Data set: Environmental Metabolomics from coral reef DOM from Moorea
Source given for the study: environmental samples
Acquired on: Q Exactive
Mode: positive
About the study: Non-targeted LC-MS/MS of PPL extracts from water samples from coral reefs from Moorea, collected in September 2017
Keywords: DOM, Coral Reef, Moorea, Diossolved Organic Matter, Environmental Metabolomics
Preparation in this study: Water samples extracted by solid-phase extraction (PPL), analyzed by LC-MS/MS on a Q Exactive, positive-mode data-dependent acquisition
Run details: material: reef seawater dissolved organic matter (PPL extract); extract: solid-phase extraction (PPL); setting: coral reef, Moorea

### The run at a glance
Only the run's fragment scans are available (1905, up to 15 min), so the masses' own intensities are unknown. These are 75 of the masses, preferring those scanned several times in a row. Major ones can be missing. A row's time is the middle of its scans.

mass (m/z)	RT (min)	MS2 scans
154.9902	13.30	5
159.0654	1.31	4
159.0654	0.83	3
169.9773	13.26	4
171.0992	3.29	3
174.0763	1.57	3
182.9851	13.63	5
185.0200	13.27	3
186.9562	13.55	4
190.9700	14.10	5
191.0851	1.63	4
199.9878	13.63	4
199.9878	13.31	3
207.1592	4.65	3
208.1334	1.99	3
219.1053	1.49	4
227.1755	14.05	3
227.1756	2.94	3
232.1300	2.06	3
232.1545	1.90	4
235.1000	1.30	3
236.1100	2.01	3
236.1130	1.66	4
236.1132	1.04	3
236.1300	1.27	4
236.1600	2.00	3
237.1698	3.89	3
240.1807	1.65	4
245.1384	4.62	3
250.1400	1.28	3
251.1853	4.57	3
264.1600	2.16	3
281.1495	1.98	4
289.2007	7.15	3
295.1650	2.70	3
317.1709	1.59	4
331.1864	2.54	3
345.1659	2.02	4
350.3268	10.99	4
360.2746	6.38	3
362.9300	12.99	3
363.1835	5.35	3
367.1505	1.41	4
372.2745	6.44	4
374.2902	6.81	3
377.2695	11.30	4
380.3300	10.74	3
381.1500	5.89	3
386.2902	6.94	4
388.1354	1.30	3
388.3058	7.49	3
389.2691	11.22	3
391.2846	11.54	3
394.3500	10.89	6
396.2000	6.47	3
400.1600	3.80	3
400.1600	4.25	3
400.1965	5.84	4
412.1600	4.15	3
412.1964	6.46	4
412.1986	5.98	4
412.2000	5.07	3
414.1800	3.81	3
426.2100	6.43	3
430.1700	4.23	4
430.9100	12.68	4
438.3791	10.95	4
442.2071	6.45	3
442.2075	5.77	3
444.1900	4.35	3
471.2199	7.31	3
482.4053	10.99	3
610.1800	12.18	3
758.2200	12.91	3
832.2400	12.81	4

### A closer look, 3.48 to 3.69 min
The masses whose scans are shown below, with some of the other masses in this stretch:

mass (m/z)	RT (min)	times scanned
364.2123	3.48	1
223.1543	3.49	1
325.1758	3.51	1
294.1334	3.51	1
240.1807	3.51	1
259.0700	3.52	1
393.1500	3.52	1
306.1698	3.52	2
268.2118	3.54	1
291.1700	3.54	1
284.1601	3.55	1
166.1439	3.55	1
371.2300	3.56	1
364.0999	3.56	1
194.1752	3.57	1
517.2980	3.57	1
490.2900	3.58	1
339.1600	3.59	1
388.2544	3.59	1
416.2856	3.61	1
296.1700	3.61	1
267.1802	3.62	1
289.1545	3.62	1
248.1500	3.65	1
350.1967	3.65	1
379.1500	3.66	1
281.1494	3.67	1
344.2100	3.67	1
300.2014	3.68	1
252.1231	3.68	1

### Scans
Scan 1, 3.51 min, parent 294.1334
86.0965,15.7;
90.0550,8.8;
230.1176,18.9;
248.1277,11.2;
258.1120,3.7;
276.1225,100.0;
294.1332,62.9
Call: Likely formula C15H19NO5 ([M+H]+, ion C15H20NO5+). Confidence 0.91.
Annotated peaks: m/z 86.0965 C5H12N+; m/z 90.0550 C3H8NO2+; m/z 230.1176 C14H16NO2+ (CH2O2 + H2O lost); m/z 248.1277 C14H18NO3+ (CH2O2 lost); m/z 276.1225 C15H18NO4+ (H2O lost); m/z 294.1332 precursor

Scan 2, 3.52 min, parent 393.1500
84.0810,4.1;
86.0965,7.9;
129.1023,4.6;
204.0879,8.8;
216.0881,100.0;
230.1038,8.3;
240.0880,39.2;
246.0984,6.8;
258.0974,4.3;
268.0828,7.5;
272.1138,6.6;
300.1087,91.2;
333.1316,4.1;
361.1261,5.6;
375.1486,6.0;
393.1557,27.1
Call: Tentatively COC(=O)NC(C(=O)OC)C(O)Cc1c(C)nc2n(C)c3nc[nH]c3c(=O)n12 (C16H20N6O6, [M+H]+). Confidence 0.66.
Annotated peaks: m/z 84.0810 C5H10N+; m/z 86.0965 C5H12N+; m/z 129.1023 C6H13N2O+; m/z 204.0879 C9H10N5O+; m/z 216.0881 C10H10N5O+; m/z 230.1038 C11H12N5O+; m/z 240.0880 C12H10N5O+; m/z 246.0984 C11H12N5O2+; m/z 258.0974 C11H16NO6+; m/z 268.0828 C13H10N5O2+; m/z 300.1087 C14H14N5O3+ (C2H7NO3 lost); m/z 361.1261 C15H17N6O5+ (CH4O lost); m/z 393.1557 precursor
Possible structures for C16H20N6O6 [M+H]+ (probability): COC(=O)NC(C(=O)OC)C(O)Cc1c(C)nc2n(C)c3nc[nH]c3c(=O)n12 0.66; COC(=O)NC(CC(O)c1c(C)nc2n(C)c3nc[nH]c3c(=O)n12)C(=O)OC (in silico) 0.03; not listed 0.31

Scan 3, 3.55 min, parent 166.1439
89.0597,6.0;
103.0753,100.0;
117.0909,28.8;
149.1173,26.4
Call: Likely formula C7H16O3 ([M+NH4]+, ion C7H20NO3+). Confidence 0.98.
Annotated peaks: m/z 89.0597 C4H9O2+; m/z 103.0753 C5H11O2+; m/z 117.0909 C6H13O2+; m/z 149.1173 C7H17O3+ (NH3 lost)
Possible structures for C7H16O3 [M+NH4]+ (probability): 1-ethoxy-2-(2-methoxyethoxy)ethane, CCOCCOCCOC 0.07; 1-ethoxy-2,3-dimethoxypropane, CCOCC(COC)OC 0.03; not listed 0.90

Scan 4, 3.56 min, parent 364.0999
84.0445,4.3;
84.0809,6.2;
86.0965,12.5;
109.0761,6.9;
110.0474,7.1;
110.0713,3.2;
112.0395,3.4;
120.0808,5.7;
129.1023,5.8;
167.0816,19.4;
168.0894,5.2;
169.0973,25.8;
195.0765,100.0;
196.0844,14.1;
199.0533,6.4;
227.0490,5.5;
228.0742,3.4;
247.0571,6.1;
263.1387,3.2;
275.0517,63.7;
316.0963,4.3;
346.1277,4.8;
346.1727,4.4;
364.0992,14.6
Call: Fragments with one fitting formula: 169.0973 C8H13N2O2+, 167.0816 C8H11N2O2+, 129.1023 C6H13N2O+, 120.0808 C8H10N+, 109.0761 C6H9N2+, 86.0965 C5H12N+, 84.0809 C5H10N+. Ranked ion formulas (unconfirmed): C13H22N3O5S2+ 0.11.

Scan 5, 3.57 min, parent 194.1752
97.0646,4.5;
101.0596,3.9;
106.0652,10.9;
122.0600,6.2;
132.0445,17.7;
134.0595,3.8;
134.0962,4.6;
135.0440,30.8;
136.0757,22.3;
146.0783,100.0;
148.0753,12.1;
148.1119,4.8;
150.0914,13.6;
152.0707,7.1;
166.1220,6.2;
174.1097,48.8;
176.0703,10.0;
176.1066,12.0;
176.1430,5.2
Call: Not annotated.

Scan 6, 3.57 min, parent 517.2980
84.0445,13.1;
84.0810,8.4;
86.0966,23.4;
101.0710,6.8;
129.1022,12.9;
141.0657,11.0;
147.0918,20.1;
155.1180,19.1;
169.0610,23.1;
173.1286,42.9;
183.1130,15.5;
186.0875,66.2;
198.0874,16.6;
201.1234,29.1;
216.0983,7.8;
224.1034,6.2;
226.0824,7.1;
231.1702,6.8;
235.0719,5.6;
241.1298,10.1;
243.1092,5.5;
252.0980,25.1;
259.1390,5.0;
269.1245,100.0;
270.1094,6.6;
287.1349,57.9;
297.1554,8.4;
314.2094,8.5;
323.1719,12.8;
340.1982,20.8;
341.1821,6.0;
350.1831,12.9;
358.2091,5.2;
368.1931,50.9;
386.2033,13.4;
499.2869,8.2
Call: Tentatively CC(C)CC(NC(=O)C(NC(=O)C(NC(=O)C(CC(N)=O)NC(=O)C(C)N)C(C)O)C(C)C)C(=O)O or a related isomer (C22H40N6O8, [M+H]+). Confidence 0.51.
Annotated peaks: m/z 84.0445 C4H6NO+; m/z 84.0810 C5H10N+; m/z 86.0966 C5H12N+; m/z 101.0710 C4H9N2O+; m/z 129.1022 C6H13N2O+; m/z 141.0657 C6H9N2O2+; m/z 147.0918 C9H11N2+; m/z 155.1180 C8H15N2O+; m/z 169.0610 C7H9N2O3+; m/z 173.1286 C8H17N2O2+; m/z 183.1130 C9H15N2O2+; m/z 186.0875 C7H12N3O3+; m/z 198.0874 C8H12N3O3+; m/z 201.1234 C9H17N2O3+; m/z 216.0983 C8H14N3O4+; m/z 224.1034 C10H14N3O3+; m/z 226.0824 C9H12N3O4+; m/z 231.1702 C11H23N2O3+; m/z 241.1298 C10H17N4O3+; m/z 243.1092 C9H15N4O4+; m/z 252.0980 C11H14N3O4+; m/z 269.1245 C11H17N4O4+; m/z 287.1349 C11H19N4O5+; m/z 323.1719 C15H23N4O4+; m/z 340.1982 C15H26N5O4+; m/z 341.1821 C15H25N4O5+; m/z 350.1831 C18H26N2O5+•; m/z 358.2091 C15H28N5O5+; m/z 368.1931 C16H26N5O5+; m/z 386.2033 C16H28N5O6+; m/z 499.2869 C22H39N6O7+ (H2O lost)
Possible structures for C22H40N6O8 [M+H]+ (probability): CC(C)CC(NC(=O)C(NC(=O)C(NC(=O)C(CC(N)=O)NC(=O)C(C)N)C(C)O)C(C)C)C(=O)O 0.11; not listed 0.89

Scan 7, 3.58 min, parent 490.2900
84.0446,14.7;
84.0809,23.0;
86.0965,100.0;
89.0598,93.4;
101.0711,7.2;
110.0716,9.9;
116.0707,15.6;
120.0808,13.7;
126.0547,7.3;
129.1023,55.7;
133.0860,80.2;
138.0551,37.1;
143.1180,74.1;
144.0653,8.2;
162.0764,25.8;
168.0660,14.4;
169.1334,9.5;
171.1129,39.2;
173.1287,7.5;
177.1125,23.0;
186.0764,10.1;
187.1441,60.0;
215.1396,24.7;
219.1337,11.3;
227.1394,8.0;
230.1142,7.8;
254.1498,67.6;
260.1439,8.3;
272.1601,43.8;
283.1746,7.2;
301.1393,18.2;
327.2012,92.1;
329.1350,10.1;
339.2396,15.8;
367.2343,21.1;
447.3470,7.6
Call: Fragments with one fitting formula: 173.1287 C8H17N2O2+, 171.1129 C8H15N2O2+, 169.1334 C9H17N2O+, 168.0660 C8H10NO3+, 162.0764 C6H12NO4+, 144.0653 C6H10NO3+, 143.1180 C7H15N2O+, 138.0551 C7H8NO2+, 133.0860 C6H13O3+, 129.1023 C6H13N2O+, 126.0547 C6H8NO2+, 120.0808 C8H10N+, 116.0707 C5H10NO2+, 110.0716 C5H8N3+, 101.0711 C4H9N2O+, 89.0598 C4H9O2+, 86.0965 C5H12N+, 84.0809 C5H10N+, 84.0446 C4H6NO+. Commonly read as 133.0860 (polyethylene glycol unit), 89.0598 (polyethylene glycol unit), 84.0809 (lysine or pipecolate immonium), though other structures fit.

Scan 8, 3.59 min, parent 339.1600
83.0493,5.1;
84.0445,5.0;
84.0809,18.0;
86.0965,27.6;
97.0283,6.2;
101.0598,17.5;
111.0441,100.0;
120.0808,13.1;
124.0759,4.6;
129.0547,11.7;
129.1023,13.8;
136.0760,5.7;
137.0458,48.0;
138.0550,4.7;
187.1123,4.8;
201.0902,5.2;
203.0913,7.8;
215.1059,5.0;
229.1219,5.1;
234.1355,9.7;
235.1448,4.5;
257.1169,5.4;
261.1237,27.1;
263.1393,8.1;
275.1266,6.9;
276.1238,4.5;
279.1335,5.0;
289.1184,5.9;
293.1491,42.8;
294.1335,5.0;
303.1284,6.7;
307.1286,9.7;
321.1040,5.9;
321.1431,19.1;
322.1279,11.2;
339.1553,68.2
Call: Fragments with one fitting formula: 137.0458 C5H5N4O+, 136.0760 C8H10NO+, 129.1023 C6H13N2O+, 129.0547 C6H9O3+, 120.0808 C8H10N+, 111.0441 C6H7O2+, 101.0598 C5H9O2+, 97.0283 C5H5O2+, 86.0965 C5H12N+, 84.0809 C5H10N+, 83.0493 C5H7O+. Commonly read as 86.0965 (leucine or isoleucine immonium), 84.0809 (lysine or pipecolate immonium), though other structures fit.

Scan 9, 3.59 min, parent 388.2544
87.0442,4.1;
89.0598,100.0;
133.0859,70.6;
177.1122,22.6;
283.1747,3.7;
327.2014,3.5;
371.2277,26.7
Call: Best structure, with high confidence: Octaethylene glycol, OCCOCCOCCOCCOCCOCCOCCOCCO (C16H34O9, [M+NH4]+). Confidence 0.91. Class: Organooxygen compounds.
Annotated peaks: m/z 87.0442 C4H7O2+; m/z 89.0598 C4H9O2+; m/z 133.0859 C6H13O3+; m/z 177.1122 C8H17O4+; m/z 371.2277 C16H35O9+ (NH3 lost)
Possible structures for C16H34O9 [M+NH4]+ (probability): Octaethylene glycol, OCCOCCOCCOCCOCCOCCOCCOCCO 0.91; not listed 0.09

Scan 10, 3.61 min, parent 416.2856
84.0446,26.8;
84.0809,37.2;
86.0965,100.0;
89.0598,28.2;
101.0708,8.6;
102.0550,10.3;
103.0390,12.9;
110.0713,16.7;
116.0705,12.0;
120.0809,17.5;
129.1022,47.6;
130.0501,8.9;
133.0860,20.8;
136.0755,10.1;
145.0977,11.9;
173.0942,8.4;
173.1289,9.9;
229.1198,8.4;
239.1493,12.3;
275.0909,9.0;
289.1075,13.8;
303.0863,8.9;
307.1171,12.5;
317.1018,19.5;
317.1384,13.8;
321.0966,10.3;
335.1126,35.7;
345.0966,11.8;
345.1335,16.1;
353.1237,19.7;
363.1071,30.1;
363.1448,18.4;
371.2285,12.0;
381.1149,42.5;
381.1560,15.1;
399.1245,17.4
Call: Best ion formula, uncertain: C18H42NO9+. A better scan would help confirm this.

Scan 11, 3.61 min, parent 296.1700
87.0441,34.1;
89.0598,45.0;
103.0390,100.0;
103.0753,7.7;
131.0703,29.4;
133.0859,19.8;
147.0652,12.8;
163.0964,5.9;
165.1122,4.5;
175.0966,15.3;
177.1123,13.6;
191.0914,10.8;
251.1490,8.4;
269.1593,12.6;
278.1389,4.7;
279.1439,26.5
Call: Tentatively 1,4,7,10,13,16-hexaoxacyclooctadecan-2-one, O=C1COCCOCCOCCOCCOCCO1 (C12H22O7, [M+NH4]+). Confidence 0.66.
Annotated peaks: m/z 87.0441 C4H7O2+; m/z 89.0598 C4H9O2+; m/z 103.0390 C4H7O3+; m/z 103.0753 C5H11O2+; m/z 131.0703 C6H11O3+; m/z 133.0859 C6H13O3+; m/z 147.0652 C6H11O4+; m/z 163.0964 C7H15O4+; m/z 165.1122 C7H17O4+; m/z 175.0966 C8H15O4+; m/z 177.1123 C8H17O4+; m/z 191.0914 C8H15O5+; m/z 251.1490 C11H23O6+ (CH3NO lost); m/z 269.1593 C11H25O7+ (HCN lost); m/z 279.1439 C12H23O7+ (NH3 lost)
Possible structures for C12H22O7 [M+NH4]+ (probability): 1,4,7,10,13,16-hexaoxacyclooctadecan-2-one, O=C1COCCOCCOCCOCCOCCO1 0.66; not listed 0.34

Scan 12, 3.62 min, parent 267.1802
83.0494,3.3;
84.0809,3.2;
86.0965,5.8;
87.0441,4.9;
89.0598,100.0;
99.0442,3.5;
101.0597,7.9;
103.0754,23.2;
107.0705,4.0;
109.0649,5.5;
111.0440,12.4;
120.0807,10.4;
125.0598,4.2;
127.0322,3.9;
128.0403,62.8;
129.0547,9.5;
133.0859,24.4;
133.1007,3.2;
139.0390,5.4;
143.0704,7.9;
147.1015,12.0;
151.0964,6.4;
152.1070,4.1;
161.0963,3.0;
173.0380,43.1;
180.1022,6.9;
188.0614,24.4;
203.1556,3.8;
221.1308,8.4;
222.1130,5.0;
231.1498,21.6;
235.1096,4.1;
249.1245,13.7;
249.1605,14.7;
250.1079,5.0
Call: Fragments with one fitting formula: 151.0964 C6H15O4+, 147.1015 C7H15O3+, 133.0859 C6H13O3+, 120.0807 C8H10N+, 103.0754 C5H11O2+, 89.0598 C4H9O2+, 86.0965 C5H12N+. Commonly read as 133.0859 (polyethylene glycol unit), 89.0598 (polyethylene glycol unit), though other structures fit.

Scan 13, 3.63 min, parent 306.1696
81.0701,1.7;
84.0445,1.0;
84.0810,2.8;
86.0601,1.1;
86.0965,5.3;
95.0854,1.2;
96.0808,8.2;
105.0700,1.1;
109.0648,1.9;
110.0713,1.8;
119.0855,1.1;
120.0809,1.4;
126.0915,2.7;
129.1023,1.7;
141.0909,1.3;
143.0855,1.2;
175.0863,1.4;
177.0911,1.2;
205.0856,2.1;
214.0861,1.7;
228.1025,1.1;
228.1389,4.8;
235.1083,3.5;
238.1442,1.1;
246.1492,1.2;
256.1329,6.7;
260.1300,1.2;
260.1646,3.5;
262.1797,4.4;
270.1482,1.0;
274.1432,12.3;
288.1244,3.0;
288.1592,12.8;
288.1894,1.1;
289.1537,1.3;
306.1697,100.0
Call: Likely formula C17H23NO4 ([M+H]+, ion C17H24NO4+). Confidence 0.85.
Annotated peaks: m/z 81.0701 C6H9+; m/z 84.0445 C4H6NO+; m/z 84.0810 C5H10N+; m/z 86.0601 C4H8NO+; m/z 86.0965 C5H12N+; m/z 95.0854 C7H11+; m/z 96.0808 C6H10N+; m/z 105.0700 C8H9+; m/z 109.0648 C7H9O+; m/z 119.0855 C9H11+; m/z 120.0809 C8H10N+; m/z 126.0915 C7H12NO+; m/z 141.0909 C8H13O2+; m/z 143.0855 C11H11+; m/z 177.0911 C11H13O2+; m/z 205.0856 C12H13O3+; m/z 228.1025 C14H14NO2+; m/z 228.1389 C15H18NO+ (C2H6O3 lost); m/z 238.1442 C13H20NO3+ (C4H4O lost); m/z 246.1492 C15H20NO2+ (C2H4O2 lost); m/z 256.1329 C16H18NO2+; m/z 260.1646 C16H22NO2+ (CH2O2 lost); m/z 262.1797 C16H24NO2+ (CO2 lost); m/z 270.1482 C17H20NO2+ (2 H2O lost); m/z 274.1432 C16H20NO3+ (CH4O lost); m/z 288.1592 C17H22NO3+ (H2O lost); m/z 306.1697 precursor

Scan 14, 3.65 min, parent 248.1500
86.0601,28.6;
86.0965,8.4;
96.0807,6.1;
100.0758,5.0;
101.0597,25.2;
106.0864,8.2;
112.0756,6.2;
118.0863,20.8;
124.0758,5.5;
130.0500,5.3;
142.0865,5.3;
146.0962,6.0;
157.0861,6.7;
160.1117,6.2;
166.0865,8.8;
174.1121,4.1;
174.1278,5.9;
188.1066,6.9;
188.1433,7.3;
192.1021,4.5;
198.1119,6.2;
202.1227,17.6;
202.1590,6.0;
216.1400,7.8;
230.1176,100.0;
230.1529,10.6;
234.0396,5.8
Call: Best ion formula, uncertain: C11H22NO5+.

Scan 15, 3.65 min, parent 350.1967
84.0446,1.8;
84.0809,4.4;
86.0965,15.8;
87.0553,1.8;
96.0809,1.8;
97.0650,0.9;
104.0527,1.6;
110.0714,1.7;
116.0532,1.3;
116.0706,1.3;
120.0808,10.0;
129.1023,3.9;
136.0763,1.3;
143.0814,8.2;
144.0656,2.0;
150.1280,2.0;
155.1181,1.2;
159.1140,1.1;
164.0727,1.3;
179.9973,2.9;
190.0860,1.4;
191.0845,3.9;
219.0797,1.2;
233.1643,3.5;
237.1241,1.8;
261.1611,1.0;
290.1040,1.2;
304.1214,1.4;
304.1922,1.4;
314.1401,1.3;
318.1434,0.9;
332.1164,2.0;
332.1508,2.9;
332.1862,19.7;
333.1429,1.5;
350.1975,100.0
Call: Best ion formula, uncertain: C19H28NO5+. A better scan would help confirm this. Confidence 0.84.
Annotated peaks: m/z 84.0446 C4H6NO+; m/z 84.0809 C5H10N+; m/z 86.0965 C5H12N+; m/z 96.0809 C6H10N+; m/z 97.0650 C6H9O+; m/z 116.0706 C5H10NO2+; m/z 120.0808 C8H10N+; m/z 136.0763 C8H10NO+; m/z 144.0656 C6H10NO3+; m/z 150.1280 C10H16N+; m/z 190.0860 C11H12NO2+; m/z 219.0797 C16H11O+; m/z 332.1862 C19H26NO4+ (H2O lost); m/z 350.1975 precursor

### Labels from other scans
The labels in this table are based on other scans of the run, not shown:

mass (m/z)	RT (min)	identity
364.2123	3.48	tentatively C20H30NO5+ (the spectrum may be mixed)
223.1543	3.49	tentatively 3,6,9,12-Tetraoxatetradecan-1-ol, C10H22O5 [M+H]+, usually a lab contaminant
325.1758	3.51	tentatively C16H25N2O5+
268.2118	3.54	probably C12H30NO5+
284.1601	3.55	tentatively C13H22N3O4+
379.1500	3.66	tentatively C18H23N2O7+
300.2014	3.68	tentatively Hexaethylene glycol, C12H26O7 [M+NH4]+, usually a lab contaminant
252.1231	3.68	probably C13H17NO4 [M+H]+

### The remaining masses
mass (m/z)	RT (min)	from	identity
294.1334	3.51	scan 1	probably C15H19NO5 [M+H]+
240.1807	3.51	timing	probably [M+NH4]+ of the molecule that gives 223.1543 (tentatively 3,6,9,12-Tetraoxatetradecan-1-ol), usually a lab contaminant
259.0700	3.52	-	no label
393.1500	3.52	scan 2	tentatively COC(=O)NC(C(=O)OC)C(O)Cc1c(C)nc2n(C)c3nc[nH]c3c(=O)n12, C16H20N6O6 [M+H]+
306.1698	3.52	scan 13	probably C17H23NO4 [M+H]+
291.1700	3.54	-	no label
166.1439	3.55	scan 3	probably C7H16O3 [M+NH4]+
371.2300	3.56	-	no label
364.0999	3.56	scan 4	no label
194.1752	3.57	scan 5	no label
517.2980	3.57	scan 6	tentatively CC(C)CC(NC(=O)C(NC(=O)C(NC(=O)C(CC(N)=O)NC(=O)C(C)N)C(C)O)C(C)C)C(=O)O or an isomer, C22H40N6O8 [M+H]+
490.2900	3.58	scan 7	no label
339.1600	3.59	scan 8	no label
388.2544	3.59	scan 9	Octaethylene glycol, C16H34O9 [M+NH4]+, usually a lab contaminant
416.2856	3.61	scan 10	tentatively C18H42NO9+
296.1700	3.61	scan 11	tentatively 1,4,7,10,13,16-hexaoxacyclooctadecan-2-one, C12H22O7 [M+NH4]+, usually a lab contaminant
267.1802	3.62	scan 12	no label
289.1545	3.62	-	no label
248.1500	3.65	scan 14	tentatively C11H22NO5+
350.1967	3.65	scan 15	tentatively C19H28NO5+
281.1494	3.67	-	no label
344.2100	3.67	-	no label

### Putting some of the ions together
- At 3.49 min, 2 masses probably come from one molecule, tentatively 3,6,9,12-Tetraoxatetradecan-1-ol (C10H22O5), usually a lab contaminant: 223.1543 [M+H]+ and 240.1807 [M+NH4]+.